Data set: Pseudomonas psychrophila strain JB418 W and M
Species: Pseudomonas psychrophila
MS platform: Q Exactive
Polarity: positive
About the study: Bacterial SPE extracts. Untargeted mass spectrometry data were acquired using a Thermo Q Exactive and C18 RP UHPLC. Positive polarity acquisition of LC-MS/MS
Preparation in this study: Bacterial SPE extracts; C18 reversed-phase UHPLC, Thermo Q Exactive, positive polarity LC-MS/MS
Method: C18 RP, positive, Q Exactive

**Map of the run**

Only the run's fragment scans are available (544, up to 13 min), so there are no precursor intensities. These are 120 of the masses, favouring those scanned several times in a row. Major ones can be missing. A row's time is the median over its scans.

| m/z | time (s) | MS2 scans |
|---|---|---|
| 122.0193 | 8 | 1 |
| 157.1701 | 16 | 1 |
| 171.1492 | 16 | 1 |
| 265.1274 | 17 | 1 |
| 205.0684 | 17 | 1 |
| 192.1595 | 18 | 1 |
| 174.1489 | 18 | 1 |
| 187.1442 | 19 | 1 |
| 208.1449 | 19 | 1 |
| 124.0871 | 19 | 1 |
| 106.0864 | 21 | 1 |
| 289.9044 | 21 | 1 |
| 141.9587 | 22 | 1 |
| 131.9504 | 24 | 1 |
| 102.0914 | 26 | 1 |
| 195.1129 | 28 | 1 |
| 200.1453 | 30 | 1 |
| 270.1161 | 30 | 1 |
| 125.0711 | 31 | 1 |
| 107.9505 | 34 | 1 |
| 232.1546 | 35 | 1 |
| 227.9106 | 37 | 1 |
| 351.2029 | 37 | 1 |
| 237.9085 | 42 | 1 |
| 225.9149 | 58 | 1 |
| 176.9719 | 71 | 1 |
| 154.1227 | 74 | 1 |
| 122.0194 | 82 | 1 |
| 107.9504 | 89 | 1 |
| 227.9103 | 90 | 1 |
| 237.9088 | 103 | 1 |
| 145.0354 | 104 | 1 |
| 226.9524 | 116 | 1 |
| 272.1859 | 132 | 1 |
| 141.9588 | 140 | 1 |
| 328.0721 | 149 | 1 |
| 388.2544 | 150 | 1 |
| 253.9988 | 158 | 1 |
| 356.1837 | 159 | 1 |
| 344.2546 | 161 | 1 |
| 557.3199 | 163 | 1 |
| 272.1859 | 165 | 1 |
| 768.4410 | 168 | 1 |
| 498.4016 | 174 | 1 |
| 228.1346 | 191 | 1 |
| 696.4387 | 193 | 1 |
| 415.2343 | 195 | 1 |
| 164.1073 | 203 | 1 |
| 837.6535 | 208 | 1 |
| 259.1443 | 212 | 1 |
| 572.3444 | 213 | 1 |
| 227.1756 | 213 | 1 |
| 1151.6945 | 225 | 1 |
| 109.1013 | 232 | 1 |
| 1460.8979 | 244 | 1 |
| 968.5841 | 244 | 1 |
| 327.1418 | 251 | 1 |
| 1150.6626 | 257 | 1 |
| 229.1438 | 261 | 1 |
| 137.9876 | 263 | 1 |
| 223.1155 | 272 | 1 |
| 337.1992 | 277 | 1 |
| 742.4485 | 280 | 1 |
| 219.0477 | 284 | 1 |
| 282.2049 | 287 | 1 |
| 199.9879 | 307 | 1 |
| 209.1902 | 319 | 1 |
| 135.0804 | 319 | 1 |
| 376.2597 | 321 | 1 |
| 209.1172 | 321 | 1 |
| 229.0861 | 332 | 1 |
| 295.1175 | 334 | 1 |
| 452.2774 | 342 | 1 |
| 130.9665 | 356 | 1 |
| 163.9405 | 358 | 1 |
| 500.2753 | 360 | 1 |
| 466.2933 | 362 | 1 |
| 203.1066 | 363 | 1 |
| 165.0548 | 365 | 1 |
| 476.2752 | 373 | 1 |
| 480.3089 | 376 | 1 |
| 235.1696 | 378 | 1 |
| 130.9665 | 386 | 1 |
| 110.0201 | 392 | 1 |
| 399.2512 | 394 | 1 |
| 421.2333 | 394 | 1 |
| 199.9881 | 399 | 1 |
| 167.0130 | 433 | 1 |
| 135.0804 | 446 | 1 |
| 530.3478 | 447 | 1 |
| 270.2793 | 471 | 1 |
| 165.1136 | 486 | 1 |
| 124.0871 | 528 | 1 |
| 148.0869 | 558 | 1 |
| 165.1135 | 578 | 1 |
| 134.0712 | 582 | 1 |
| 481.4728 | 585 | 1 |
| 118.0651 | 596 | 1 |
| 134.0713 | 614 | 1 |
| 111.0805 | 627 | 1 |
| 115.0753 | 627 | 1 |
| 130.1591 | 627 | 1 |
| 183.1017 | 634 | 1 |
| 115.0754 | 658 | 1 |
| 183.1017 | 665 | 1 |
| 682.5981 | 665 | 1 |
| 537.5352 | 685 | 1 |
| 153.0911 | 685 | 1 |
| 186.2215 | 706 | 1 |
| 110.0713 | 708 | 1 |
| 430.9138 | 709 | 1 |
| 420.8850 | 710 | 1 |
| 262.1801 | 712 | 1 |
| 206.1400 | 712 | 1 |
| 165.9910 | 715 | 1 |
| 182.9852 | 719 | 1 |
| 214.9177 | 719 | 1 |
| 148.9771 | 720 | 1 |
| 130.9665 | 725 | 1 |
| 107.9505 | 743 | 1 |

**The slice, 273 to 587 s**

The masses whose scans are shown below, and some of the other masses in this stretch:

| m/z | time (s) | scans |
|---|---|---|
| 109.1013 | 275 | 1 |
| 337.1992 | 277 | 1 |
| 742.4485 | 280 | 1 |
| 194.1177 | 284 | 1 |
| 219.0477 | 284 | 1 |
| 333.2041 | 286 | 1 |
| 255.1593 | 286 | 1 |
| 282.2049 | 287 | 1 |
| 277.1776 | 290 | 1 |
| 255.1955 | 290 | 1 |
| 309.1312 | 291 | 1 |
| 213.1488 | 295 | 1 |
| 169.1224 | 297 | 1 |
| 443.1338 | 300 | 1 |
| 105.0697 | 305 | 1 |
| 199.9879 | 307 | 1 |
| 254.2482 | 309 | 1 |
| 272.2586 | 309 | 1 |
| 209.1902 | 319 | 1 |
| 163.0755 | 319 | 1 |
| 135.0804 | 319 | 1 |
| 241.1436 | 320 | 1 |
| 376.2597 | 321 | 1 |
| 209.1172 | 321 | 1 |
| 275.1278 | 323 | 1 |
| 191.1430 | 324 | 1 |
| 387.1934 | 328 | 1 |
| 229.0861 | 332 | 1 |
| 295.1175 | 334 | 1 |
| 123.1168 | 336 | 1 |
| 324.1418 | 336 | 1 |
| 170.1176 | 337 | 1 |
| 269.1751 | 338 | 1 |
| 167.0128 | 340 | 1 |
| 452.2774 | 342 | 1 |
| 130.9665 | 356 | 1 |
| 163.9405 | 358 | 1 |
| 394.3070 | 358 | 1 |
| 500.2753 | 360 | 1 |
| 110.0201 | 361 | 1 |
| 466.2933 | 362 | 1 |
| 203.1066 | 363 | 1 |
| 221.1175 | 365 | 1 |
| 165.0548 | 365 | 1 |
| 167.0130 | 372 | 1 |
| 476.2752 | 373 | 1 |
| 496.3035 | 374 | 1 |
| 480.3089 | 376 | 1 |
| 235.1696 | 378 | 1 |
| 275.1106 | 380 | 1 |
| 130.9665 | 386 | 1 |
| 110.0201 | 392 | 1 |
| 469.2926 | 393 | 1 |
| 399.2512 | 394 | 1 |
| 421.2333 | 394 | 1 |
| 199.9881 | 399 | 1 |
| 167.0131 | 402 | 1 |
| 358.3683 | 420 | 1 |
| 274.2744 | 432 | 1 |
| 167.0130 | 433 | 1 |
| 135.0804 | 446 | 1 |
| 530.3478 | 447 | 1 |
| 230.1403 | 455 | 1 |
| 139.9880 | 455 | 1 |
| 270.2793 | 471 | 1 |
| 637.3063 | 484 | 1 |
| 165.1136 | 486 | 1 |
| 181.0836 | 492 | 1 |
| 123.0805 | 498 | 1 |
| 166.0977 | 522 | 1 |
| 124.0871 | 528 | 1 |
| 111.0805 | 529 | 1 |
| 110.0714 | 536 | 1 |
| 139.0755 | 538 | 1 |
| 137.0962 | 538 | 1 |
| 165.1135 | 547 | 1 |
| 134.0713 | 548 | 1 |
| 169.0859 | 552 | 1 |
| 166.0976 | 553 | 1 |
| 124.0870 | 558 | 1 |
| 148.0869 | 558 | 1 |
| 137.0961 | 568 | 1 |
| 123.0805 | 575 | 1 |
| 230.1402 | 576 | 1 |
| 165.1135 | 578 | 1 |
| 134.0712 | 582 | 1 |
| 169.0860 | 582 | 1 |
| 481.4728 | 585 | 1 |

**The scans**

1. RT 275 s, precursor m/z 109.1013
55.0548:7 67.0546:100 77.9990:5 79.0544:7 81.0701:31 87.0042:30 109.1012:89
Composition C8H13+; not identified further. Estimated probability 1.00.
Annotated peaks: 55.0548: C4H7+ loss of C4H6; 67.0546: C5H7+ loss of C3H6; 79.0544: C6H7+ loss of C2H6; 81.0701: C6H9+ loss of C2H4; 109.1012: C8H13+ precursor

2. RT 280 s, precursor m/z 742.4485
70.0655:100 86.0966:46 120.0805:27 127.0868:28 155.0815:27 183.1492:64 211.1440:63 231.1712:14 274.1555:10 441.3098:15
Ion C38H60N7O8+, likely [M+H]+ of C38H59N7O8; structure open. Estimated probability 0.96. Likely class: Polypeptides.
Annotated peaks: 70.0655: C4H8N+; 86.0966: C5H12N+; 120.0805: C8H10N+; 127.0868: C6H11N2O+; 155.0815: C7H11N2O2+; 183.1492: C10H19N2O+; 211.1440: C11H19N2O2+; 231.1712: C11H23N2O3+; 274.1555: C15H20N3O2+
Ranked candidates for C38H59N7O8 [M+H]+: CCC(C)C(NC(=O)C(NC(=O)C1CCCN1C(=O)C(Cc1ccccc1)NC(=O)C1CCCN1C(=O)CN)C(C)CC)C(=O)NC(C(=O)O)C(C)C, p=0.48; CCC(C)C(NC(=O)C1CCCN1C(=O)C(Cc1ccccc1)NC(=O)C1CCCN1C(=O)CN)C(=O)NC(CC(C)C)C(=O)NC(C(=O)O)C(C)C, p=0.12; none of these, p=0.40

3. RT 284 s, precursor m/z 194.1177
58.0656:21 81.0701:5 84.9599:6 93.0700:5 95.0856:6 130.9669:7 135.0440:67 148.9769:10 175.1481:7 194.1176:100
Composition C11H16NO2+; not identified further. Estimated probability 1.00.
Annotated peaks: 58.0656: C3H8N+; 81.0701: C6H9+; 93.0700: C7H9+; 95.0856: C7H11+ loss of C4H5NO2; 135.0440: C8H7O2+ loss of C3H9N; 194.1176: C11H16NO2+ precursor

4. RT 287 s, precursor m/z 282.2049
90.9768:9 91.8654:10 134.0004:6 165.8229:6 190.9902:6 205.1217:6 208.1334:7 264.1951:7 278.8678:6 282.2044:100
Composition C14H29NNaO3+; not identified further. Another ion of the same compound would help confirm this.

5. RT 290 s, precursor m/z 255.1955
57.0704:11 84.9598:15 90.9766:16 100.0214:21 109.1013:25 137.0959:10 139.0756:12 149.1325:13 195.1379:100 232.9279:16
Ion C15H27O3+, likely [M+H]+ of C15H26O3; structure open. Estimated probability 0.77.
Annotated peaks: 57.0704: C4H9+; 109.1013: C8H13+; 137.0959: C9H13O+; 139.0756: C8H11O2+; 149.1325: C11H17+; 195.1379: C12H19O2+ loss of C3H8O
Ranked candidates for C15H26O3 [M+H]+: Prohydrojasmon, CCCCCC1C(=O)CCC1CC(=O)OCCC, p=0.26; 4-hydroxybut-2-enyl undec-10-enoate, C=CCCCCCCCCC(=O)OCC=CCO, p=0.05; none of these, p=0.69

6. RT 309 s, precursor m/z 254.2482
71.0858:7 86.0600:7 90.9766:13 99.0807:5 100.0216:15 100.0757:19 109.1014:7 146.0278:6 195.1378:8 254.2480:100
Ion formula probably C16H32NO+. Estimated probability 0.78.
Annotated peaks: 71.0858: C5H11+; 86.0600: C4H8NO+; 99.0807: C6H11O+; 100.0757: C5H10NO+; 109.1014: C8H13+; 254.2480: C16H32NO+ precursor

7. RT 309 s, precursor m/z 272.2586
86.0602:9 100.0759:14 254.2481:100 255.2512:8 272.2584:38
Ion C16H34NO2+, likely [M+H]+ of C16H33NO2; structure open. Estimated probability 0.81.
Annotated peaks: 86.0602: C4H8NO+; 100.0759: C5H10NO+; 254.2481: C16H32NO+ loss of H2O; 272.2584: C16H34NO2+ precursor
Ranked candidates for C16H33NO2 [M+H]+: CCCCCCCCCCCCN1CCOC(O)C1 (in silico), p=0.11; none of these, p=0.89

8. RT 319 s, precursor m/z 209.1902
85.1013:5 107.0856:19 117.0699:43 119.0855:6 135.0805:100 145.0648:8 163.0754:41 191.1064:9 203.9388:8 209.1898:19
Ion formula probably C14H25O+. Some main peaks are unassigned, so the spectrum may be mixed.

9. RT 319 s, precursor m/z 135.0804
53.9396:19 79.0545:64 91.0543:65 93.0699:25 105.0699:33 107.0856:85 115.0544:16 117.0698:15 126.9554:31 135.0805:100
Composition C9H11O+; not identified further. Estimated probability 1.00.
Annotated peaks: 79.0545: C6H7+ loss of C3H4O; 91.0543: C7H7+ loss of C2H4O; 93.0699: C7H9+ loss of C2H2O; 105.0699: C8H9+ loss of CH2O; 107.0856: C8H11+ loss of CO; 117.0698: C9H9+ loss of H2O; 135.0805: C9H11O+ precursor

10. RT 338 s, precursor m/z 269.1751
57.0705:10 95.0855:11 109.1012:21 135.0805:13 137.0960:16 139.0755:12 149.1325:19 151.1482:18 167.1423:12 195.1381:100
Ion C15H25O4+, likely [M+H]+ of C15H24O4; structure open. Estimated probability 0.85.
Annotated peaks: 57.0705: C4H9+; 95.0855: C7H11+; 109.1012: C8H13+; 135.0805: C9H11O+; 137.0960: C9H13O+; 139.0755: C8H11O2+; 149.1325: C11H17+; 151.1482: C11H19+; 167.1423: C11H19O+; 195.1381: C12H19O2+ loss of C3H6O2

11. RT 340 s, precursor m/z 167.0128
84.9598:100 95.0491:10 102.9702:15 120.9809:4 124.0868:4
Probably not a sample metabolite as such: calcium adduct ion, CaC5H7N2O2+. Estimated probability 0.89.

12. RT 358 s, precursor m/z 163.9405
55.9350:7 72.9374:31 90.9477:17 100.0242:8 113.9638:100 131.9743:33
Likely inorganic or metal-containing ion. Estimated probability 0.80.

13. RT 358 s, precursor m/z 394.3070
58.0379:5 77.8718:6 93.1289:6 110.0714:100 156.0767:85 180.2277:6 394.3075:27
Ion C22H40N3O3+, likely [M+H]+ of C22H39N3O3; structure open. Estimated probability 0.88. Likely class: Carboxylic acids and derivatives.
Annotated peaks: 110.0714: C5H8N3+; 156.0767: C6H10N3O2+; 394.3075: C22H40N3O3+ precursor

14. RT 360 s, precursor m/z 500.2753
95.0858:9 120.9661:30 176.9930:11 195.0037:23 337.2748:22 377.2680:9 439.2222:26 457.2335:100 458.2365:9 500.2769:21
A weak lead: LPE 18:2, C23H44NO7P, [M+Na]+. Estimated probability 0.52.
Annotated peaks: 95.0858: C7H11+; 176.9930: C3H7NaO5P+; 195.0037: C3H9NaO6P+; 337.2748: C21H37O3+; 439.2222: C21H37NaO6P+ loss of C2H7NO; 457.2335: C21H39NaO7P+ loss of C2H5N; 500.2769: C23H44NNaO7P+ precursor

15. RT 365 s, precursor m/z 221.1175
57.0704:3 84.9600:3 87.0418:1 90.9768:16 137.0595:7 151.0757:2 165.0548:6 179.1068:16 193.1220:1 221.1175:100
Composition C13H17O3+; not identified further. Estimated probability 1.00.
Annotated peaks: 57.0704: C4H9+; 137.0595: C8H9O2+ loss of C5H8O; 151.0757: C9H11O2+ loss of C4H6O; 165.0548: C9H9O3+ loss of C4H8; 179.1068: C11H15O2+ loss of C2H2O; 193.1220: C12H17O2+ loss of CO; 221.1175: C13H17O3+ precursor

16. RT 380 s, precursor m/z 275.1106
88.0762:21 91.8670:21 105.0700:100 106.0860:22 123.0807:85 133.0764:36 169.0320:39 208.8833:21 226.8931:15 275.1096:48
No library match. No formula scored well. Small ions: 133.0764 C8H9N2+, 123.0807 C8H11O+, 106.0860 C4H12NO2+, 105.0700 C8H9+, 88.0762 C4H10NO+.

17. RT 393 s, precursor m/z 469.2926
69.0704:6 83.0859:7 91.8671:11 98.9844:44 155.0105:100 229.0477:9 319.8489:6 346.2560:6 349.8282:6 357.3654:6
A weak lead: LPG O-16:1, C22H45O8P, [M+H]+. This scan alone may not settle the call. Estimated probability 0.65.
Annotated peaks: 69.0704: C5H9+; 83.0859: C6H11+; 98.9844: H4O4P+; 155.0105: C3H8O5P+; 229.0477: C6H14O7P+

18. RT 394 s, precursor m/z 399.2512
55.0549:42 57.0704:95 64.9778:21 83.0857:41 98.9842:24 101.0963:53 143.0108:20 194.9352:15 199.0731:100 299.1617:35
Best structure, with high confidence: Tri(butoxyethyl)phosphate, CCCCOCCOP(=O)(OCCOCCCC)OCCOCCCC (C18H39O7P, [M+H]+). Estimated probability 0.96. Likely class: Organic phosphoric acids and derivatives.
Annotated peaks: 55.0549: C4H7+; 57.0704: C4H9+ (piece *CCCC); 83.0857: C6H11+; 98.9842: H4O4P+; 101.0963: C6H13O+ (piece *CCOCCCC); 143.0108: C2H8O5P+; 199.0731: C6H16O5P+; 299.1617: C12H28O6P+ (piece *OP(=O)(OCCOCCCC)OCCOCCCC)
Ranked candidates for C18H39O7P [M+H]+: Tri(butoxyethyl)phosphate, CCCCOCCOP(=O)(OCCOCCCC)OCCOCCCC, p=0.96; none of these, p=0.04

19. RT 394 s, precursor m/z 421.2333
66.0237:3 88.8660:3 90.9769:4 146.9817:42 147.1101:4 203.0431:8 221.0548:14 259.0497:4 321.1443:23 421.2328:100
Comes out with scan 18, and together they fit one molecule, C18H39O7P, as [M+H]+ there and [M+Na]+ here. The ion is then C18H39NaO7P+.
Annotated peaks: 146.9817: C2H5NaO4P+; 221.0548: C6H15NaO5P+; 321.1443: C12H27NaO6P+; 421.2328: C18H39NaO7P+ precursor
Ranked candidates for C18H39O7P [M+Na]+: Tri(butoxyethyl)phosphate, CCCCOCCOP(=O)(OCCOCCCC)OCCOCCCC, p=0.17; none of these, p=0.83

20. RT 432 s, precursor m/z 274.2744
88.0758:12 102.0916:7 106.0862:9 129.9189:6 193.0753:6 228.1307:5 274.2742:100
Composition C16H36NO2+; not identified further. Estimated probability 1.00.
Annotated peaks: 88.0758: C4H10NO+; 102.0916: C5H12NO+; 106.0862: C4H12NO2+; 274.2742: C16H36NO2+ precursor

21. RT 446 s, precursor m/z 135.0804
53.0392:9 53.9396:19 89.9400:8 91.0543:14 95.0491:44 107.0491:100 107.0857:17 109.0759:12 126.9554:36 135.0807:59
Composition C9H11O+; not identified further. Estimated probability 1.00.
Annotated peaks: 53.0392: C4H5+ loss of C5H6O; 91.0543: C7H7+ loss of C2H4O; 95.0491: C6H7O+ loss of C3H4; 107.0491: C7H7O+ loss of C2H4; 107.0857: C8H11+ loss of CO; 135.0807: C9H11O+ precursor
Ranked candidates: 1-phenoxypropan-2-ol, CC(O)COc1ccccc1 as [M+H-H2O]+, p=0.07; anol, CC=Cc1ccc(O)cc1 as [M+H]+, p=0.05; none of these, p=0.88

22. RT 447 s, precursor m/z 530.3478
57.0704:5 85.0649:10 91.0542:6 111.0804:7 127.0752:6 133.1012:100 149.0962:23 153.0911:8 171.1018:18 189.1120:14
Composition C31H48NO6+; not identified further. Estimated probability 0.97. Likely class: Benzene and substituted derivatives.
Annotated peaks: 57.0704: C4H9+; 85.0649: C5H9O+; 91.0542: C7H7+; 111.0804: C7H11O+; 127.0752: C7H11O2+; 133.1012: C10H13+; 149.0962: C10H13O+; 153.0911: C9H13O2+; 171.1018: C9H15O3+; 189.1120: C9H17O4+

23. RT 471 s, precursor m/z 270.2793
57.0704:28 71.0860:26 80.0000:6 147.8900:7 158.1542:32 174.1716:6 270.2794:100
Ion C17H36NO+, likely [M+H]+ of C17H35NO; structure open. Estimated probability 0.96.
Annotated peaks: 57.0704: C4H9+; 71.0860: C5H11+; 158.1542: C9H20NO+; 270.2794: C17H36NO+ precursor
Ranked candidates for C17H35NO [M+H]+: N,N-bis(2-ethylhexyl)formamide, CCCCC(CC)CN(C=O)CC(CC)CCCC, p=0.28; N,N-dioctylformamide, CCCCCCCCN(C=O)CCCCCCCC, p=0.06; N-octylnonanamide, CCCCCCCCNC(=O)CCCCCCCC, p=0.04; none of these, p=0.62

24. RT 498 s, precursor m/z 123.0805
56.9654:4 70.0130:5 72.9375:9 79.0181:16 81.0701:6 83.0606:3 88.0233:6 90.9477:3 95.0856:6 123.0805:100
Ion C8H11O+, likely [M+H]+ of C8H10O; structure open.

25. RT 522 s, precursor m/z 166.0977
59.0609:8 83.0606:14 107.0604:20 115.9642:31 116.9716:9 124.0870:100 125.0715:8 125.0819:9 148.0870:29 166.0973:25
Ion C8H12N3O+, likely [M+H]+ of C8H11N3O; structure open. Estimated probability 0.94.
Annotated peaks: 59.0609: C2H7N2+; 83.0606: C4H7N2+ loss of C4H5NO; 107.0604: C6H7N2+ loss of C2H5NO; 124.0870: C6H10N3+ loss of C2H2O; 125.0715: C6H9N2O+ loss of C2H3N; 148.0870: C8H10N3+ loss of H2O; 166.0973: C8H12N3O+ precursor

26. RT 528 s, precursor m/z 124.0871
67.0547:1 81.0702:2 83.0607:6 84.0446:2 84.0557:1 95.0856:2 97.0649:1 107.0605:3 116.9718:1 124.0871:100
Composition C6H10N3+; not identified further. Estimated probability 1.00. Likely class: Diazines.
Annotated peaks: 67.0547: C5H7+ loss of CH3N3; 83.0607: C4H7N2+ loss of C2H3N; 84.0557: C3H6N3+ loss of C3H4; 107.0605: C6H7N2+ loss of NH3; 124.0871: C6H10N3+ precursor

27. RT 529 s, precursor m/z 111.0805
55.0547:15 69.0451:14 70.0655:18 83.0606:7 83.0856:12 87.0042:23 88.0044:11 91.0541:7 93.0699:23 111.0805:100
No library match. No formula scored well. Mass differences fit H2O to 93.0699, CO to 83.0856. Small ions: 93.0699 C7H9+, 83.0856 C6H11+, 83.0606 C4H7N2+, 70.0655 C4H8N+, 69.0451 C3H5N2+, 55.0547 C4H7+. Often a marker: 70.0655 (proline immonium); isomers are possible.

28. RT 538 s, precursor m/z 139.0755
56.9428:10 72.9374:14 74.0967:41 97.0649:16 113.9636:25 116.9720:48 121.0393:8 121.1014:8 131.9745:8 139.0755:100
Ion C8H11O2+, likely [M+H]+ of C8H10O2; structure open.

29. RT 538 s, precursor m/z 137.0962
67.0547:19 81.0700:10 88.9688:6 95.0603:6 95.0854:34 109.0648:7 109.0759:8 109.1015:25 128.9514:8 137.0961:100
Composition C9H13O+; not identified further. Estimated probability 1.00.
Annotated peaks: 67.0547: C5H7+ loss of C4H6O; 81.0700: C6H9+ loss of C3H4O; 95.0854: C7H11+ loss of C2H2O; 109.0648: C7H9O+ loss of C2H4; 109.1015: C8H13+ loss of CO; 137.0961: C9H13O+ precursor

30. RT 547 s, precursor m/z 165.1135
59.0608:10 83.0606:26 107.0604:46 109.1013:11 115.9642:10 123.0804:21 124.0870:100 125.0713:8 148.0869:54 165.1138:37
Composition C8H13N4+; not identified further. Estimated probability 1.00.
Annotated peaks: 59.0608: C2H7N2+; 83.0606: C4H7N2+ loss of C4H6N2; 107.0604: C6H7N2+ loss of C2H6N2; 124.0870: C6H10N3+ loss of C2H3N; 148.0869: C8H10N3+ loss of NH3; 165.1138: C8H13N4+ precursor

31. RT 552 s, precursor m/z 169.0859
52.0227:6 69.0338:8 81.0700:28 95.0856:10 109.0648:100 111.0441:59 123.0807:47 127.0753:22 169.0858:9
Ion C9H13O3+, likely [M+H]+ of C9H12O3; structure open. Estimated probability 0.78.
Annotated peaks: 69.0338: C4H5O+; 81.0700: C6H9+ loss of C3H4O3; 95.0856: C7H11+ loss of C2H2O3; 109.0648: C7H9O+ loss of C2H4O2; 111.0441: C6H7O2+ loss of C3H6O; 123.0807: C8H11O+ loss of CH2O2; 127.0753: C7H11O2+ loss of C2H2O; 169.0858: C9H13O3+ precursor
Ranked candidates for C9H12O3 [M+H]+: 3-methyl-2-(3-oxobutyl)-2H-furan-5-one, CC(=O)CCC1OC(=O)C=C1C, p=0.16; CC(=O)CCC1=C(C)COC1=O (in silico), p=0.08; 3,5-dimethyl-5-(2-oxopropyl)furan-2-one, CC(=O)CC1(C)C=C(C)C(=O)O1, p=0.05; 2-(3-oxobutyl)cyclopentane-1,3-dione, CC(=O)CCC1C(=O)CCC1=O, p=0.03; none of these, p=0.68

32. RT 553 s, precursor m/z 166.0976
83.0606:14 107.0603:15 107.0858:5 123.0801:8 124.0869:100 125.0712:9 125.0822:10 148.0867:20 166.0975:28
Ion C8H12N3O+, likely [M+H]+ of C8H11N3O; structure open. Estimated probability 0.98.
Annotated peaks: 83.0606: C4H7N2+ loss of C4H5NO; 107.0603: C6H7N2+ loss of C2H5NO; 124.0869: C6H10N3+ loss of C2H2O; 125.0712: C6H9N2O+ loss of C2H3N; 148.0867: C8H10N3+ loss of H2O; 166.0975: C8H12N3O+ precursor

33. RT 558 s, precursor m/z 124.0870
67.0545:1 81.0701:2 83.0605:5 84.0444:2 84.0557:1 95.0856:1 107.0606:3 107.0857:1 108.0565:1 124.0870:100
Composition C6H10N3+; not identified further. Estimated probability 1.00. Likely class: Diazines.
Annotated peaks: 67.0545: C5H7+ loss of CH3N3; 83.0605: C4H7N2+ loss of C2H3N; 84.0557: C3H6N3+ loss of C3H4; 107.0606: C6H7N2+ loss of NH3; 108.0565: C5H6N3+ loss of CH4; 124.0870: C6H10N3+ precursor

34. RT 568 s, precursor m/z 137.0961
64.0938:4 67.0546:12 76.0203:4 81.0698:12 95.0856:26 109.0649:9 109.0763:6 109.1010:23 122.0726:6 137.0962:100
Composition C9H13O+; not identified further. Estimated probability 1.00.
Annotated peaks: 67.0546: C5H7+ loss of C4H6O; 81.0698: C6H9+ loss of C3H4O; 95.0856: C7H11+ loss of C2H2O; 109.0649: C7H9O+ loss of C2H4; 109.1010: C8H13+ loss of CO; 122.0726: C8H10O+•; 137.0962: C9H13O+ precursor

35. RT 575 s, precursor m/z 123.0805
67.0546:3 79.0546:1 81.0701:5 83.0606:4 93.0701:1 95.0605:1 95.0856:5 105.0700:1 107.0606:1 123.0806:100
Ion C8H11O+, likely [M+H]+ of C8H10O; structure open. Estimated probability 0.99. Likely class: Phenols.
Annotated peaks: 67.0546: C5H7+ loss of C3H4O; 79.0546: C6H7+ loss of C2H4O; 81.0701: C6H9+ loss of C2H2O; 93.0701: C7H9+ loss of CH2O; 95.0856: C7H11+ loss of CO; 105.0700: C8H9+ loss of H2O; 123.0806: C8H11O+ precursor
Ranked candidates for C8H10O [M+H]+: 3,4-Xylenol, Cc1ccc(O)cc1C, p=0.08; 2,6-Xylenol, Cc1cccc(C)c1O, p=0.06; 4-Ethylphenol, CCc1ccc(O)cc1, p=0.05; 2,4-dimethylphenol, Cc1ccc(O)c(C)c1, p=0.04; 2,3-dimethylphenol, Cc1cccc(O)c1C, p=0.04; none of these, p=0.73

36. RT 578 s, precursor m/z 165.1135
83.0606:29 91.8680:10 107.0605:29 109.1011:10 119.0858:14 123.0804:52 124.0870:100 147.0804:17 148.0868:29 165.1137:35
Composition C8H13N4+; not identified further. Estimated probability 1.00.
Annotated peaks: 83.0606: C4H7N2+ loss of C4H6N2; 107.0605: C6H7N2+ loss of C2H6N2; 124.0870: C6H10N3+ loss of C2H3N; 148.0868: C8H10N3+ loss of NH3; 165.1137: C8H13N4+ precursor

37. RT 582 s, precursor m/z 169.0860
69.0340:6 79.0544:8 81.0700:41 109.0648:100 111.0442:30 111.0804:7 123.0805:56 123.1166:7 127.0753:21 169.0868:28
Ion C9H13O3+, likely [M+H]+ of C9H12O3; structure open. Estimated probability 0.95.
Annotated peaks: 69.0340: C4H5O+; 79.0544: C6H7+ loss of C3H6O3; 81.0700: C6H9+ loss of C3H4O3; 109.0648: C7H9O+ loss of C2H4O2; 111.0442: C6H7O2+ loss of C3H6O; 111.0804: C7H11O+ loss of C2H2O2; 123.0805: C8H11O+ loss of CH2O2; 127.0753: C7H11O2+ loss of C2H2O; 169.0868: C9H13O3+ precursor
Ranked candidates for C9H12O3 [M+H]+: 3-methyl-2-(3-oxobutyl)-2H-furan-5-one, CC(=O)CCC1OC(=O)C=C1C, p=0.40; 3,5-dimethyl-5-(2-oxopropyl)furan-2-one, CC(=O)CC1(C)C=C(C)C(=O)O1, p=0.10; CC(=O)CCC1=C(C)COC1=O (in silico), p=0.05; none of these, p=0.45

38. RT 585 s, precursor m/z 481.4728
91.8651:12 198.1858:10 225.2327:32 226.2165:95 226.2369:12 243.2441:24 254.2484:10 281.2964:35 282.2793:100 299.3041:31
Ion C30H61N2O2+, likely [M+H]+ of C30H60N2O2; structure open. Estimated probability 0.95.
Annotated peaks: 198.1858: C12H24NO+; 225.2327: C14H29N2+; 226.2165: C14H28NO+; 243.2441: C14H31N2O+; 254.2484: C16H32NO+; 281.2964: C18H37N2+; 282.2793: C18H36NO+
Ranked candidates for C30H60N2O2 [M+H]+: CCCCCCCCCCCCCCCC(=O)NCCNC(=O)CCCCCCCCCCC (in silico), p=0.18; none of these, p=0.82

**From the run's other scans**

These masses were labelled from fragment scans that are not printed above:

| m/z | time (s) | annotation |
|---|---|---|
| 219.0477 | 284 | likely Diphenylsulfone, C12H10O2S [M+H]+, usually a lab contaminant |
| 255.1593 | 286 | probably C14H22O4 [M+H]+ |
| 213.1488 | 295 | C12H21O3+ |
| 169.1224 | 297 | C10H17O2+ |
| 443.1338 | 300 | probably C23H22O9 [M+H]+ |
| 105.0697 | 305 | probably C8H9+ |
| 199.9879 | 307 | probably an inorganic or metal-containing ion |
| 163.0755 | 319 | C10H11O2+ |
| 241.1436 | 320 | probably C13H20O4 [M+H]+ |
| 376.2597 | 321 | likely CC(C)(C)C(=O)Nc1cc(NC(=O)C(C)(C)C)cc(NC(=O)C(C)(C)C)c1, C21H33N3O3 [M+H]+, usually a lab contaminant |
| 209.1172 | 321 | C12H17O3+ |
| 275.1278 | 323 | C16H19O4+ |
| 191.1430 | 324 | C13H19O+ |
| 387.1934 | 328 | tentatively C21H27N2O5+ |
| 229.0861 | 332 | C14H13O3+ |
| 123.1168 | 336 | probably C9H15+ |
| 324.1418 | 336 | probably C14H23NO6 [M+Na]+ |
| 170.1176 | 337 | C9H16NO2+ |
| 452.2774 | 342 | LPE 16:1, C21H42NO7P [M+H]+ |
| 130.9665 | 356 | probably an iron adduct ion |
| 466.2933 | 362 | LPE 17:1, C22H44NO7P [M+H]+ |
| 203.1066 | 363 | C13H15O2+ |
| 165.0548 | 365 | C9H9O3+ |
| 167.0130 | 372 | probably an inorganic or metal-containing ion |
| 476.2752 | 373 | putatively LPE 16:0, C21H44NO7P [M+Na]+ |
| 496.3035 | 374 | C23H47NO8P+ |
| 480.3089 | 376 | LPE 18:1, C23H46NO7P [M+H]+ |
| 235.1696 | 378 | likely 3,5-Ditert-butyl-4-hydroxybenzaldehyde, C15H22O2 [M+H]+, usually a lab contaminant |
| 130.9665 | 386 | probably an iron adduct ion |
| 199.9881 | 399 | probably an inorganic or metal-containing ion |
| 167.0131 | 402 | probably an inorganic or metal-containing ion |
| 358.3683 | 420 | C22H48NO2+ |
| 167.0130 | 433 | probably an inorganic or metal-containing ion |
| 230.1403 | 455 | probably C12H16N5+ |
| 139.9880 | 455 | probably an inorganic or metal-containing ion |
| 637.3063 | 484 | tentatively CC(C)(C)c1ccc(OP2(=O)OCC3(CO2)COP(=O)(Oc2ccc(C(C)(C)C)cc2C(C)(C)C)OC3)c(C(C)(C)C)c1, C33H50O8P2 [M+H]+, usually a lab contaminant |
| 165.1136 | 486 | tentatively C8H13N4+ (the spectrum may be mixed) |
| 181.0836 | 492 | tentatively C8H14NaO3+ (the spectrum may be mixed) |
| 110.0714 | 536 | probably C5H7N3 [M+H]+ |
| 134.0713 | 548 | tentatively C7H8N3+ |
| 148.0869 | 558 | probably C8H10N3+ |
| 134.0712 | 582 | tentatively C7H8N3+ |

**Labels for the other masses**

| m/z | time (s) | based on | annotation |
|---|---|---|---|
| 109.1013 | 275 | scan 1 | C8H13+ |
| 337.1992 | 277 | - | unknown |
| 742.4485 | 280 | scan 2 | probably C38H59N7O8 [M+H]+ |
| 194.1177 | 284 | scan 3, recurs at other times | C11H16NO2+ (perhaps background, or a peak's tail) |
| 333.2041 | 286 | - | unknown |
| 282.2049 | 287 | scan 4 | probably C14H29NNaO3+ |
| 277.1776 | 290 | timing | probably [M+Na]+ of the molecule that gives 255.1955 (C15H26O3) |
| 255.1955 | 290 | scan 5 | probably C15H26O3 [M+H]+ |
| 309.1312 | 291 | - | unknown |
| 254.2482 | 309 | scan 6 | tentatively C16H32NO+ |
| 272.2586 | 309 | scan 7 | probably C16H33NO2 [M+H]+ |
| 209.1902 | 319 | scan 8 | tentatively C14H25O+ (the spectrum may be mixed) |
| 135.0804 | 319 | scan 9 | C9H11O+ |
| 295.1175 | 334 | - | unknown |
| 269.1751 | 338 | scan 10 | probably C15H24O4 [M+H]+ |
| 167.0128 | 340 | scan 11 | probably a calcium adduct ion |
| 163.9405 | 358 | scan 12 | probably an inorganic or metal-containing ion |
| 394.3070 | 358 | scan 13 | probably C22H39N3O3 [M+H]+ |
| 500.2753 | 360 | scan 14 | tentatively LPE 18:2, C23H44NO7P [M+Na]+ |
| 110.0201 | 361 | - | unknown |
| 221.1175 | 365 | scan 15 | C13H17O3+ |
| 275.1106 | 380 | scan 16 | unknown |
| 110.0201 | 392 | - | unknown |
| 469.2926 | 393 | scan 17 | tentatively LPG O-16:1, C22H45O8P [M+H]+ |
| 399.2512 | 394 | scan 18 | Tri(butoxyethyl)phosphate, C18H39O7P [M+H]+, usually a lab contaminant |
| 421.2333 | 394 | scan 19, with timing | probably [M+Na]+ of the molecule that gives 399.2512 (Tri(butoxyethyl)phosphate), usually a lab contaminant |
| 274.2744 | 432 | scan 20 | C16H36NO2+ |
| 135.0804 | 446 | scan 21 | C9H11O+ |
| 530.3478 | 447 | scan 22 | C31H48NO6+ |
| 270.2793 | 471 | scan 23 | probably C17H35NO [M+H]+ |
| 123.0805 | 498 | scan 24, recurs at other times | probably C8H10O [M+H]+ (perhaps background, or a peak's tail) |
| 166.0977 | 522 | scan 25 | probably C8H11N3O [M+H]+ |
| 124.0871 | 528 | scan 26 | C6H10N3+ |
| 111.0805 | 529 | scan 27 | unknown |
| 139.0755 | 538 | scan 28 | probably C8H10O2 [M+H]+ |
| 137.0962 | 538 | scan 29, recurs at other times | C9H13O+ (perhaps background, or a peak's tail) |
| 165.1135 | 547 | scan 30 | C8H13N4+ |
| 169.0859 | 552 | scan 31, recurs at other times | probably C9H12O3 [M+H]+ (perhaps background, or a peak's tail) |
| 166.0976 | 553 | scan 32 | probably C8H11N3O [M+H]+ |
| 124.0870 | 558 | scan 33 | C6H10N3+ |
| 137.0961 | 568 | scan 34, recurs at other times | C9H13O+ (perhaps background, or a peak's tail) |
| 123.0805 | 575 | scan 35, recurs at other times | probably C8H10O [M+H]+ (perhaps background, or a peak's tail) |
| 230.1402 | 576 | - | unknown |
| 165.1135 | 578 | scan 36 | C8H13N4+ |
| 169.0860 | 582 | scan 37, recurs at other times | probably C9H12O3 [M+H]+ (perhaps background, or a peak's tail) |
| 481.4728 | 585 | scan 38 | probably C30H60N2O2 [M+H]+ |

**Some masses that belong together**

- At 290 s, 2 masses probably come from one molecule, C15H26O3: 255.1955 [M+H]+ and 277.1776 [M+Na]+.
- At 394 s, 2 masses probably come from one molecule, Tri(butoxyethyl)phosphate (C18H39O7P), usually a lab contaminant: 399.2512 [M+H]+ and 421.2333 [M+Na]+.